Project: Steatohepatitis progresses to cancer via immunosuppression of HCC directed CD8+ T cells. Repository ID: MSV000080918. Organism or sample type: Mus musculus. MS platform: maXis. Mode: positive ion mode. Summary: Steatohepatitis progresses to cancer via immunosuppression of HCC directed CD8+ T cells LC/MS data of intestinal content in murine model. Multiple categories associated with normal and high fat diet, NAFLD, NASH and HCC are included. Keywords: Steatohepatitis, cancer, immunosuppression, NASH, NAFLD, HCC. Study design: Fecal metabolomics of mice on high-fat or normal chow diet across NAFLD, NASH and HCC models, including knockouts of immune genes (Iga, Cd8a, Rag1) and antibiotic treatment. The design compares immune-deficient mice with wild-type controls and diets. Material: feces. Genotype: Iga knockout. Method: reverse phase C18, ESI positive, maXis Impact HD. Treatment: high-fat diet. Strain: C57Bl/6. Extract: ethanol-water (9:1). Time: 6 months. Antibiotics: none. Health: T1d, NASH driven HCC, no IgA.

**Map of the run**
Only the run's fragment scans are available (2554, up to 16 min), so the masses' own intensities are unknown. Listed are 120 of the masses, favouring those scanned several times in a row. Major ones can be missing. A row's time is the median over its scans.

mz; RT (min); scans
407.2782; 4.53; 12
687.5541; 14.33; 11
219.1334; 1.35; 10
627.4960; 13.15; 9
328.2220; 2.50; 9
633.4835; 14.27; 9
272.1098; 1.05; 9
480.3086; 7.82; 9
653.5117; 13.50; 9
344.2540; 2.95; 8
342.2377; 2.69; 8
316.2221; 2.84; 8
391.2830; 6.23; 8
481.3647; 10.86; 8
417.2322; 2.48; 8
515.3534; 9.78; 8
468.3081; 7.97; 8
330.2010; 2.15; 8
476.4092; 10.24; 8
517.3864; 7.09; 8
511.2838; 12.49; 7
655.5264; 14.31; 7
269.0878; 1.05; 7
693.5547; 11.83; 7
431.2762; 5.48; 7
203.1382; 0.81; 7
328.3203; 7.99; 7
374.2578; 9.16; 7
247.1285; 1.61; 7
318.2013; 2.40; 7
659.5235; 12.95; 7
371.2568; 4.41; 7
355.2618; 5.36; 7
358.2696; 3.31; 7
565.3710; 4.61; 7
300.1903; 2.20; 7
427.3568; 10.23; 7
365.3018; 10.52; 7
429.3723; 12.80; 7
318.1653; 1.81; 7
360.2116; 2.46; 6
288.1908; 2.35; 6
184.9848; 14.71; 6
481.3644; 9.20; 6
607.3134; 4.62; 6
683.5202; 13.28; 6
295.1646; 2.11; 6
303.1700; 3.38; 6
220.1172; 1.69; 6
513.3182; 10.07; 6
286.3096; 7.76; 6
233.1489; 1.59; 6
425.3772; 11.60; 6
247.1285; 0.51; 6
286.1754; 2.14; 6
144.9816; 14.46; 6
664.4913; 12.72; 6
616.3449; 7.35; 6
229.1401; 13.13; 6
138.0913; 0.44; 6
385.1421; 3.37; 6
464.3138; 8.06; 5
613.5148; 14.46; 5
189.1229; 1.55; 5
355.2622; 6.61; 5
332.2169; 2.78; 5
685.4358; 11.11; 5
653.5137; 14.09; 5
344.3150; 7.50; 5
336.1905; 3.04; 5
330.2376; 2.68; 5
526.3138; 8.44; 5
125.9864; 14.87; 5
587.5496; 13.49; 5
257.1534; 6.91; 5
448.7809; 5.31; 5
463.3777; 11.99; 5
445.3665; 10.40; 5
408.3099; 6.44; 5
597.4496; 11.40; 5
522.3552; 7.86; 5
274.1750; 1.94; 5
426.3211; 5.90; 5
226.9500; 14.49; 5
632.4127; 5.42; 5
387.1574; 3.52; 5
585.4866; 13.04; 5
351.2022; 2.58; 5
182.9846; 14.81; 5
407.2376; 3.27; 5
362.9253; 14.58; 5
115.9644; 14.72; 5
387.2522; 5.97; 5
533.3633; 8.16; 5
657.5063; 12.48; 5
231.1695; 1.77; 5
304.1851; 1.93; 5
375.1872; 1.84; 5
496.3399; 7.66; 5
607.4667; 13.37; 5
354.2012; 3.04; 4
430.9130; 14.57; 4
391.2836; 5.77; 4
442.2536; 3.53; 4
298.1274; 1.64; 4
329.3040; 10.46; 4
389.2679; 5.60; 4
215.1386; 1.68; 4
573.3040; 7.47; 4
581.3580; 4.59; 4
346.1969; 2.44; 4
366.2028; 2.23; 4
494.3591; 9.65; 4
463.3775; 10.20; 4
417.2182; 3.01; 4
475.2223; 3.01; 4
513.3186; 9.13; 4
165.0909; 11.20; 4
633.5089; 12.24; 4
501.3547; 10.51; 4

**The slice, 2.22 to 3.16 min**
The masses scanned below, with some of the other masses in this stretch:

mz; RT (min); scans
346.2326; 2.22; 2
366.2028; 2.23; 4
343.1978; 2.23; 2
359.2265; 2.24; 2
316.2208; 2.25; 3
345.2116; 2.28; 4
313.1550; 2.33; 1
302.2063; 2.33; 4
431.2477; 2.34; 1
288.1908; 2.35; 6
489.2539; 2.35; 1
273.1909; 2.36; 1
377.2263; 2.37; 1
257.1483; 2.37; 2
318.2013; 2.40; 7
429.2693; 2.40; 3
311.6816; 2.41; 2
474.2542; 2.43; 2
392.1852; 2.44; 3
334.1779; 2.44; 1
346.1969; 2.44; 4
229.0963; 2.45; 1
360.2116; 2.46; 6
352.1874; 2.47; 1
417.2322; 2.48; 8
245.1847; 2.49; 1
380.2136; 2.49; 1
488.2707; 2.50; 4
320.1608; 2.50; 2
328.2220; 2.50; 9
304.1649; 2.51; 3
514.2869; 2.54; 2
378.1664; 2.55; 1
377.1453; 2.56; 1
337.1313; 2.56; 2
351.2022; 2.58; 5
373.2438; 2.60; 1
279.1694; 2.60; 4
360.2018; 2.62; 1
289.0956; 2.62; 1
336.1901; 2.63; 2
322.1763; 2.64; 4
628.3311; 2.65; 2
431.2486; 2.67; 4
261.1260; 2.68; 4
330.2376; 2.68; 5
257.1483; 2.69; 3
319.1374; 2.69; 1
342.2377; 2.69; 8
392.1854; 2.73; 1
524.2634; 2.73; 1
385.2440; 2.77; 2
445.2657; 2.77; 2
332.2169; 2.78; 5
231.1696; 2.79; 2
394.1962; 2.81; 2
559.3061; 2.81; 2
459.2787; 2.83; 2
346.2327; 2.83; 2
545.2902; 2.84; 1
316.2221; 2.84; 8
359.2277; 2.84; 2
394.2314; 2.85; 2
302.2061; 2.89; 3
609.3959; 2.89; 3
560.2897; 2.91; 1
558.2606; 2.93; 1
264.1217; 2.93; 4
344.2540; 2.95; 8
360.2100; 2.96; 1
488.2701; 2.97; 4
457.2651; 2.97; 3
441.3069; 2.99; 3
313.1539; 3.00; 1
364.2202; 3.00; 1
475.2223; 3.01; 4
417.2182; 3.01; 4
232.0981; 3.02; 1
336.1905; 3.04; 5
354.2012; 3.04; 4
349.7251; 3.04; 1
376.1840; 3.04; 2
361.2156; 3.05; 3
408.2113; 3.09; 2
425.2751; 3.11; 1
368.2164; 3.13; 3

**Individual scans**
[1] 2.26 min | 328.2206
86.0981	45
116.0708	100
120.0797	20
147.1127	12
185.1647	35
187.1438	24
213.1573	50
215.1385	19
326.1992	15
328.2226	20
Ion C16H30N3O4+, likely [M+H]+ of C16H29N3O4; structure open. A better scan would help confirm this.
Fragment ions: m/z 328.2226 precursor; m/z 215.1385 C10H19N2O3+; m/z 187.1438 C9H19N2O2+; m/z 185.1647 C10H21N2O+; m/z 147.1127 C6H15N2O2+; m/z 116.0708 C5H10NO2+

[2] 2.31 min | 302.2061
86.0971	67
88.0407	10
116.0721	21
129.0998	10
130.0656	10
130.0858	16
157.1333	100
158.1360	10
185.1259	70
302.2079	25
Ion C14H28N3O4+, likely [M+H]+ of C14H27N3O4; structure open. A better scan would help confirm this.
Candidates for C14H27N3O4 [M+H]+, with the chance of each: Ala-Leu-Val, CC(C)CC(NC(=O)C(C)N)C(=O)NC(C(=O)O)C(C)C: 16%; Ala-Ile-Val, CCC(C)C(NC(=O)C(C)N)C(=O)NC(C(=O)O)C(C)C: 8%; Ala-Val-Leu, CC(C)CC(NC(=O)C(NC(=O)C(C)N)C(C)C)C(=O)O: 3%; something else: 73%
Fragment ions: m/z 302.2079 precursor; m/z 157.1333 C8H17N2O+; m/z 130.0858 C6H12NO2+; m/z 130.0656 C9H8N+; m/z 86.0971 C5H12N+

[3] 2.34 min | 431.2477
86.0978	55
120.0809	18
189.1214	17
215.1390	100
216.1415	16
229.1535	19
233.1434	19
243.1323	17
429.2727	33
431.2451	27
Best ion formula, uncertain: C19H35N4O7+. A better scan would help confirm this.

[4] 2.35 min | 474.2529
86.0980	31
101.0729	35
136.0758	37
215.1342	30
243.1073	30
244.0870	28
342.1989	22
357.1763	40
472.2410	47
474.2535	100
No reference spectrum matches. No formula scored well.

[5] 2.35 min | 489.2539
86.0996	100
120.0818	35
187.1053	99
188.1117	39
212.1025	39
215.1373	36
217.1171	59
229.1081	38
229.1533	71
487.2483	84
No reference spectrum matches. No formula scored well.

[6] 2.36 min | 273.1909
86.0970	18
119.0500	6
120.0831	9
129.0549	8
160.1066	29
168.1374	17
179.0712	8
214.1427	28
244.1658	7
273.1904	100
Ion formula C12H25N4O3+; adduct and structure open. A better scan would help confirm this.

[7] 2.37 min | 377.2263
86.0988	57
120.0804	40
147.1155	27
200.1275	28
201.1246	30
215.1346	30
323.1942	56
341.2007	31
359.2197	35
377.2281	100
Best ion formula, uncertain: C17H33N2O7+. A better scan would help confirm this.

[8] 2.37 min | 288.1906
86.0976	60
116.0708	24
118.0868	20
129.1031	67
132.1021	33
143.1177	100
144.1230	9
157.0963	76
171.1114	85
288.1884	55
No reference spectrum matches. No formula scored well. Low-mass fragments fit 132.1021 C6H14NO2+, 118.0868 C5H12NO2+, 116.0708 C5H10NO2+.

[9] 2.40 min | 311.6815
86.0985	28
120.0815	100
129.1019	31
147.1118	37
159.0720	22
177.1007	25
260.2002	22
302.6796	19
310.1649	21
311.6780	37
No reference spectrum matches. No formula scored well.

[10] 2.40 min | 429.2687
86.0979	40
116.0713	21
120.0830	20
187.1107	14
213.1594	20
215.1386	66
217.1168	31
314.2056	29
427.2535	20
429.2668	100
The ion at 215.1386 would be the monomer if this is a proton-bound dimer. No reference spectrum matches. No formula scored well. Low-mass fragments fit 116.0713 C5H10NO2+.

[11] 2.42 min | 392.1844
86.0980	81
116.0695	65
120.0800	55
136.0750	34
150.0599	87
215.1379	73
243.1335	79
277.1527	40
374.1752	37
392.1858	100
Best ion formula, uncertain: C16H30N3O6S+.
Candidates for C16H29N3O6S [M+H]+, with the chance of each: Glu-Ile-Met, CCC(C)C(NC(=O)C(N)CCC(=O)O)C(=O)NC(CCSC)C(=O)O: 9%; Glu-Leu-Met, CSCCC(NC(=O)C(CC(C)C)NC(=O)C(N)CCC(=O)O)C(=O)O: 5%; Leu-Glu-Met, CSCCC(NC(=O)C(CCC(=O)O)NC(=O)C(N)CC(C)C)C(=O)O: 5%; something else: 81%
Fragment ions: m/z 392.1858 precursor; m/z 374.1752 C16H28N3O5S+ loss of H2O; m/z 243.1335 C11H19N2O4+; m/z 215.1379 C10H19N2O3+; m/z 136.0750 C8H10NO+; m/z 120.0800 C8H10N+

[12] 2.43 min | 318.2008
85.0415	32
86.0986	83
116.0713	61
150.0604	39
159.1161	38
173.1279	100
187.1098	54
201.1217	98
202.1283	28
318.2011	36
Best ion formula, uncertain: C14H28N3O5+. A better scan would help confirm this.

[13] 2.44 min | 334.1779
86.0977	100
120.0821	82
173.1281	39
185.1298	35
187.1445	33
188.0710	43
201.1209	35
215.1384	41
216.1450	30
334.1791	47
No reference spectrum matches. No formula scored well.

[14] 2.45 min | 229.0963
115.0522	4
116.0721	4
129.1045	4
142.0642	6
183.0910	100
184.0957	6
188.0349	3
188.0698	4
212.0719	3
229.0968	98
[M+H]+ of C13H12N2O2; best candidate, uncertain: CC1=NC(C(=O)O)Cc2c1[nH]c1ccccc21. A better scan would help confirm this.
Candidates for C13H12N2O2 [M+H]+, with the chance of each: CC1=NC(C(=O)O)Cc2c1[nH]c1ccccc21: 67%; something else: 33%
Fragment ions: m/z 229.0968 precursor; m/z 183.0910 C12H11N2+ loss of CH2O2; m/z 142.0642 C10H8N+ loss of C3H5NO2

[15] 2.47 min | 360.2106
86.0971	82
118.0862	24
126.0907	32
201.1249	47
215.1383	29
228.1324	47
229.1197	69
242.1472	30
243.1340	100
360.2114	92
Ion C16H30N3O6+, likely [M+H]+ of C16H29N3O6; structure open.
Fragment ions: m/z 360.2114 precursor; m/z 243.1340 C11H19N2O4+; m/z 229.1197 C13H15N3O+•; m/z 215.1383 C10H19N2O3+; m/z 126.0907 C7H12NO+; m/z 118.0862 C5H12NO2+; m/z 86.0971 C5H12N+

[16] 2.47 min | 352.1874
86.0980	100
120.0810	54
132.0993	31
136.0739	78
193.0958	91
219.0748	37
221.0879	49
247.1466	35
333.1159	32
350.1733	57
Best ion formula, uncertain: C17H26N3O5+. A better scan would help confirm this.

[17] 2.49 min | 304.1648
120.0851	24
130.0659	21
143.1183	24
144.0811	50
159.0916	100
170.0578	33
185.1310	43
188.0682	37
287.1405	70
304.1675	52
[M+H]+ of C16H21N3O3; a weak lead is Val-trp, CC(C)C(N)C(=O)NC(Cc1c[nH]c2ccccc12)C(=O)O or something close to it. A better scan would help confirm this.
Candidates for C16H21N3O3 [M+H]+, with the chance of each: Val-trp, CC(C)C(N)C(=O)NC(Cc1c[nH]c2ccccc12)C(=O)O: 17%; 2-(2-aminopentanoylamino)-3-(1H-indol-3-yl)propanoic acid, CCCC(N)C(=O)NC(Cc1c[nH]c2ccccc12)C(=O)O: 16%; tryptophylvaline, CC(C)C(NC(=O)C(N)Cc1c[nH]c2ccccc12)C(=O)O: 3%; something else: 64%
Fragment ions: m/z 304.1675 precursor; m/z 287.1405 C16H19N2O3+ loss of NH3; m/z 159.0916 C10H11N2+; m/z 144.0811 C10H10N+; m/z 143.1183 C7H15N2O+; m/z 130.0659 C9H8N+

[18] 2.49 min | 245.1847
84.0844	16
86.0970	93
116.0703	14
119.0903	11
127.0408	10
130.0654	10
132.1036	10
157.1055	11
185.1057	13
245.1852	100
Ion C12H25N2O3+, likely [M+H]+ of C12H24N2O3; structure open. Class: Carboxylic acids and derivatives.
Fragment ions: m/z 245.1852 precursor; m/z 130.0654 C9H8N+; m/z 116.0703 C5H10NO2+; m/z 86.0970 C5H12N+

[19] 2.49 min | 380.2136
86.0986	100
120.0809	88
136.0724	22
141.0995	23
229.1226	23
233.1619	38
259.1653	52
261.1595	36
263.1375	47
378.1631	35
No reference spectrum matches. No formula scored well. Low-mass fragments fit 120.0809 C8H10N+.

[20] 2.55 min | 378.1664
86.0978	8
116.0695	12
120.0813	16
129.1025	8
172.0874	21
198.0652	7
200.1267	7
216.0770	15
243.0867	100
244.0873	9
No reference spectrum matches. No formula scored well. Low-mass fragments fit 129.1025 C6H13N2O+, 120.0813 C8H10N+.

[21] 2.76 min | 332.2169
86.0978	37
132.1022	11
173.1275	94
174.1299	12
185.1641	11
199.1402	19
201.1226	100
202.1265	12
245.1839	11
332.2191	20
Ion C15H30N3O5+, likely [M+H]+ of C15H29N3O5; structure open.
Candidates for C15H29N3O5 [M+H]+, with the chance of each: Ser-Leu-Leu, CC(C)CC(NC(=O)C(CC(C)C)NC(=O)C(N)CO)C(=O)O: 23%; Ser-Leu-Ile, CCC(C)C(NC(=O)C(CC(C)C)NC(=O)C(N)CO)C(=O)O: 9%; Ser-Ile-Leu, CCC(C)C(NC(=O)C(N)CO)C(=O)NC(CC(C)C)C(=O)O: 7%; Ser-Ile-Ile, CCC(C)C(NC(=O)C(NC(=O)C(N)CO)C(C)CC)C(=O)O: 5%; something else: 56%
Fragment ions: m/z 332.2191 precursor; m/z 201.1226 C9H17N2O3+; m/z 185.1641 C10H21N2O+; m/z 173.1275 C8H17N2O2+; m/z 132.1022 C6H14NO2+

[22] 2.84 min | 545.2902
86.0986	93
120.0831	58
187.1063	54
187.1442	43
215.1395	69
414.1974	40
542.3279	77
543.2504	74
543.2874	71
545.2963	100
Best ion formula, uncertain: C26H42N4NaO7+. This ion alone may not settle the call.

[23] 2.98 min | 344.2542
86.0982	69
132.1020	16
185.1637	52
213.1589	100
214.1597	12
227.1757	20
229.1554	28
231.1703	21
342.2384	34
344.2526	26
Ion C17H34N3O4+, likely [M+H]+ of C17H33N3O4; structure open.
Fragment ions: m/z 344.2526 precursor; m/z 231.1703 C11H23N2O3+; m/z 229.1554 C11H21N2O3+; m/z 227.1757 C12H23N2O2+; m/z 213.1589 C11H21N2O2+; m/z 132.1020 C6H14NO2+

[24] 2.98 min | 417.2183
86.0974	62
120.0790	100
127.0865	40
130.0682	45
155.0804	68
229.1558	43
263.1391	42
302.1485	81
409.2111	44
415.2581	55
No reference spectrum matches. No formula scored well. Low-mass fragments fit 86.0974 C5H12N+.

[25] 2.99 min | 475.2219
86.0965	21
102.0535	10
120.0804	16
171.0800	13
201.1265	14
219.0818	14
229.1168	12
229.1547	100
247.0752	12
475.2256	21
Ion C20H35N4O7S+, likely [M+H]+ of C20H34N4O7S; structure open. A better scan would help confirm this.
Fragment ions: m/z 475.2256 precursor; m/z 229.1547 C11H21N2O3+; m/z 219.0818 C16H11O+; m/z 201.1265 C14H17O+; m/z 171.0800 C12H11O+; m/z 120.0804 C8H10N+; m/z 86.0965 C5H12N+

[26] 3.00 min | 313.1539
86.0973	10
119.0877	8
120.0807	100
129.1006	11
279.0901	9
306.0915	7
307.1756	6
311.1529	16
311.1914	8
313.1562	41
Ion C18H21N2O3+, likely [M+H]+ of C18H20N2O3; structure open. Class: Carboxylic acids and derivatives.
Candidates for C18H20N2O3 [M+H]+, with the chance of each: Phe-Phe, NC(Cc1ccccc1)C(=O)NC(Cc1ccccc1)C(=O)O: 35%; something else: 65%
Fragment ions: m/z 120.0807 C8H10N+; m/z 86.0973 C5H12N+

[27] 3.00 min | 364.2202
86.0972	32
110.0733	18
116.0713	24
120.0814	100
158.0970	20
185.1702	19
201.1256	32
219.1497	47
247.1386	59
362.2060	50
Best ion formula, uncertain: C19H30N3O4+. A better scan would help confirm this.

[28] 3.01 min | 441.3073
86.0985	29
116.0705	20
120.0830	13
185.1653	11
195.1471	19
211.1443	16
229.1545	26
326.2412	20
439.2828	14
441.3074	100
Best ion formula, uncertain: C22H41N4O5+.

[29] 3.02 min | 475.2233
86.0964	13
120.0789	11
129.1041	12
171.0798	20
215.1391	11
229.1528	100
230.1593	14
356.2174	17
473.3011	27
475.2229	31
Best ion formula, uncertain: C20H35N4O7S+. A better scan would help confirm this.

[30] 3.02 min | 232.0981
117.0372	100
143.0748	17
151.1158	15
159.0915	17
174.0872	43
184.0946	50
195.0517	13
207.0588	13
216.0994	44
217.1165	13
Best ion formula, uncertain: C10H18NO3S+. A better scan would help confirm this. Much of the strong signal is not assigned to this ion.

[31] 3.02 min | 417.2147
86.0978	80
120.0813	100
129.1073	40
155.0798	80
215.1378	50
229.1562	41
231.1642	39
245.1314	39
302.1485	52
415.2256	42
Best ion formula, uncertain: C21H29N4O5+. A better scan would help confirm this.

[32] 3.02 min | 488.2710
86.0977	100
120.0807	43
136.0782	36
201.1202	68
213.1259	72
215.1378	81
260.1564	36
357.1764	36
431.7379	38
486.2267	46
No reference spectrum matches. No formula scored well. Low-mass fragments fit 120.0807 C8H10N+.

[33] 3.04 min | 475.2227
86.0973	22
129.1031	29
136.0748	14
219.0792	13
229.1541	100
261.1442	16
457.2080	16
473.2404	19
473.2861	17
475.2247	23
Ion C20H35N4O7S+, likely [M+H]+ of C20H34N4O7S; structure open. A better scan would help confirm this.
Fragment ions: m/z 475.2247 precursor; m/z 261.1442 C11H21N2O5+; m/z 229.1541 C11H21N2O3+; m/z 129.1031 C6H13N2O+; m/z 86.0973 C5H12N+

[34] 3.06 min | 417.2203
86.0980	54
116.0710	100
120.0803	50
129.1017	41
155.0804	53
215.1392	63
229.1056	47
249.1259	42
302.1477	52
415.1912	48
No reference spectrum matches. No formula scored well. Low-mass fragments fit 120.0803 C8H10N+, 116.0710 C5H10NO2+.

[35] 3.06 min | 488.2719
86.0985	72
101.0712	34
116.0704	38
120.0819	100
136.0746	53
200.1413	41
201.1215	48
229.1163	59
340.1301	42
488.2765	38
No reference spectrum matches. No formula scored well. Low-mass fragments fit 116.0704 C5H10NO2+, 101.0712 C4H9N2O+.

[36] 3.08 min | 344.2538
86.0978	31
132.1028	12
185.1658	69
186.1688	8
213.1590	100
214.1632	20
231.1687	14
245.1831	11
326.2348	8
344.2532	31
Ion C17H34N3O4+, likely [M+H]+ of C17H33N3O4; structure open. A better scan would help confirm this.
Candidates for C17H33N3O4 [M+H]+, with the chance of each: Ile-Val-Ile, CCC(C)C(N)C(=O)NC(C(=O)NC(C(=O)O)C(C)CC)C(C)C: 15%; Leu-Val-Ile, CCC(C)C(NC(=O)C(NC(=O)C(N)CC(C)C)C(C)C)C(=O)O: 6%; Leu-Val-Leu, CC(C)CC(N)C(=O)NC(C(=O)NC(CC(C)C)C(=O)O)C(C)C: 4%; Val-Ile-Ile, CCC(C)C(NC(=O)C(NC(=O)C(N)C(C)C)C(C)CC)C(=O)O: 4%; Ile-Val-Leu, CCC(C)C(N)C(=O)NC(C(=O)NC(CC(C)C)C(=O)O)C(C)C: 4%; something else: 67%
Fragment ions: m/z 344.2532 precursor; m/z 213.1590 C11H21N2O2+; m/z 185.1658 C10H21N2O+; m/z 132.1028 C6H14NO2+

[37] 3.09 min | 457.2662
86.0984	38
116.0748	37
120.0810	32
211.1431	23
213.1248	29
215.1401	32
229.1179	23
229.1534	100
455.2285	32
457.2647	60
Best ion formula, uncertain: C21H37N4O7+. A better scan would help confirm this.
Fragment ions: m/z 457.2647 precursor; m/z 229.1534 C11H21N2O3+; m/z 229.1179 C10H17N2O4+; m/z 215.1401 C10H19N2O3+; m/z 213.1248 C13H15N3+•; m/z 211.1431 C11H19N2O2+; m/z 120.0810 C8H10N+

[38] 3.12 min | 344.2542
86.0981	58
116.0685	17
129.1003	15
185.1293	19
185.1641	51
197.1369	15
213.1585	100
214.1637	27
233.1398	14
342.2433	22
Ion formula C17H34N3O4+; adduct and structure open. A better scan would help confirm this.

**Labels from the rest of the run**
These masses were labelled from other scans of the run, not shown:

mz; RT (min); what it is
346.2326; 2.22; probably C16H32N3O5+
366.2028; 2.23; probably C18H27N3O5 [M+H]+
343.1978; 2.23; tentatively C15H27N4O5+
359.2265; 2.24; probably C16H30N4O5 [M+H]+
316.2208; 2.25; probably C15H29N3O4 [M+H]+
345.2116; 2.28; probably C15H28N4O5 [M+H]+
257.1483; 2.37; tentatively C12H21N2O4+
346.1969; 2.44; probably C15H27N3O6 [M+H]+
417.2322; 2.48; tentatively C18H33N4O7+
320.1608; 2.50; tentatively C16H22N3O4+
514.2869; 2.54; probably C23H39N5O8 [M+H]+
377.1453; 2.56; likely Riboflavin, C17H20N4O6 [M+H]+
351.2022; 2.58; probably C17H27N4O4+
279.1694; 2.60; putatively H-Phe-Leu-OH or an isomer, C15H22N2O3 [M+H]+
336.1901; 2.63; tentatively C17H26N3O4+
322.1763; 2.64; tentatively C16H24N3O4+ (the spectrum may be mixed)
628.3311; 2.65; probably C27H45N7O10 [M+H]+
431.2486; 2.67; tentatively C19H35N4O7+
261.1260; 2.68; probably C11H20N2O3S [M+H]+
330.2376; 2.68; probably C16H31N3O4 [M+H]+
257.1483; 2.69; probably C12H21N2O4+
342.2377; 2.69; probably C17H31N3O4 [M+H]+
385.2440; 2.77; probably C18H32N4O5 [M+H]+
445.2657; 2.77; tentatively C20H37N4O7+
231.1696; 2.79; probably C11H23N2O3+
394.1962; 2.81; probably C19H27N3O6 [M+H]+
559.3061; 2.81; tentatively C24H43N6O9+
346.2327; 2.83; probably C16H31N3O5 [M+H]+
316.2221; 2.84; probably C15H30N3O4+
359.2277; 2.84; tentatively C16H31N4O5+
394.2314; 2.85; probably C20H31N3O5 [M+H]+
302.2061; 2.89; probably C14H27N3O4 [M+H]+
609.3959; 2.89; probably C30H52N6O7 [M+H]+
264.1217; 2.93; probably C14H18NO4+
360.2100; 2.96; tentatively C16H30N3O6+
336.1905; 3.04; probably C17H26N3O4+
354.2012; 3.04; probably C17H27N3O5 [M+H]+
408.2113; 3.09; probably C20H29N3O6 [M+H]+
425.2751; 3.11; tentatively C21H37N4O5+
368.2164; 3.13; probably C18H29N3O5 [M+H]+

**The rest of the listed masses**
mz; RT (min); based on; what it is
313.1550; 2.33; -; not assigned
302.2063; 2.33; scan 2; probably C14H27N3O4 [M+H]+
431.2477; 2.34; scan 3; tentatively C19H35N4O7+
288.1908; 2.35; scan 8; not assigned
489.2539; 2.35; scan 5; not assigned
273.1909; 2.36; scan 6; probably C12H25N4O3+
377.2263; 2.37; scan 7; tentatively C17H33N2O7+
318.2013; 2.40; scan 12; tentatively C14H28N3O5+
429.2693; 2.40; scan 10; not assigned
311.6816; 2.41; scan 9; not assigned
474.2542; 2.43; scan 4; not assigned
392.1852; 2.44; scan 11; tentatively C16H30N3O6S+
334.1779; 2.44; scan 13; not assigned
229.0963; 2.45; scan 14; tentatively CC1=NC(C(=O)O)Cc2c1[nH]c1ccccc21, C13H12N2O2 [M+H]+
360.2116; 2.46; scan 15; probably C16H29N3O6 [M+H]+
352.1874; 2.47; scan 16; tentatively C17H26N3O5+
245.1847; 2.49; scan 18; probably C12H24N2O3 [M+H]+
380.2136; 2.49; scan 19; not assigned
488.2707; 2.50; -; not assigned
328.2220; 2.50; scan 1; probably C16H29N3O4 [M+H]+
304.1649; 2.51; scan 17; tentatively Val-trp or an isomer, C16H21N3O3 [M+H]+
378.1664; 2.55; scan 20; not assigned
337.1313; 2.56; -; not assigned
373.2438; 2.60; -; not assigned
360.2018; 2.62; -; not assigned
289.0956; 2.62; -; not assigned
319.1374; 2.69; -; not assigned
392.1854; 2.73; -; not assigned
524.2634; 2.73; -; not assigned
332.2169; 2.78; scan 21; probably C15H29N3O5 [M+H]+
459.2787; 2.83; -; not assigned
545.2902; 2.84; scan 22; tentatively C26H42N4NaO7+
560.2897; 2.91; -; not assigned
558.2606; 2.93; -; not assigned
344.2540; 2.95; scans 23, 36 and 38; probably C17H33N3O4 [M+H]+
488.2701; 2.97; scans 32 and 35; not assigned
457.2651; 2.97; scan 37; tentatively C21H37N4O7+
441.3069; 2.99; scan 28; tentatively C22H41N4O5+
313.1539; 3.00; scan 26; probably C18H20N2O3 [M+H]+
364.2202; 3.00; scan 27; tentatively C19H30N3O4+
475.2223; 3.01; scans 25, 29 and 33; probably C20H34N4O7S [M+H]+
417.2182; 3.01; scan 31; tentatively C21H29N4O5+
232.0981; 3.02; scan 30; tentatively C10H18NO3S+ (the spectrum may be mixed)
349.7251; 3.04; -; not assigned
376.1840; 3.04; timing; probably [M+Na]+ of the molecule that gives 354.2012 (C17H27N3O5)
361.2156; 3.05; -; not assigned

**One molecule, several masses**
- At 3.04 min, 2 masses probably come from one molecule, C17H27N3O5: 354.2012 [M+H]+ and 376.1840 [M+Na]+.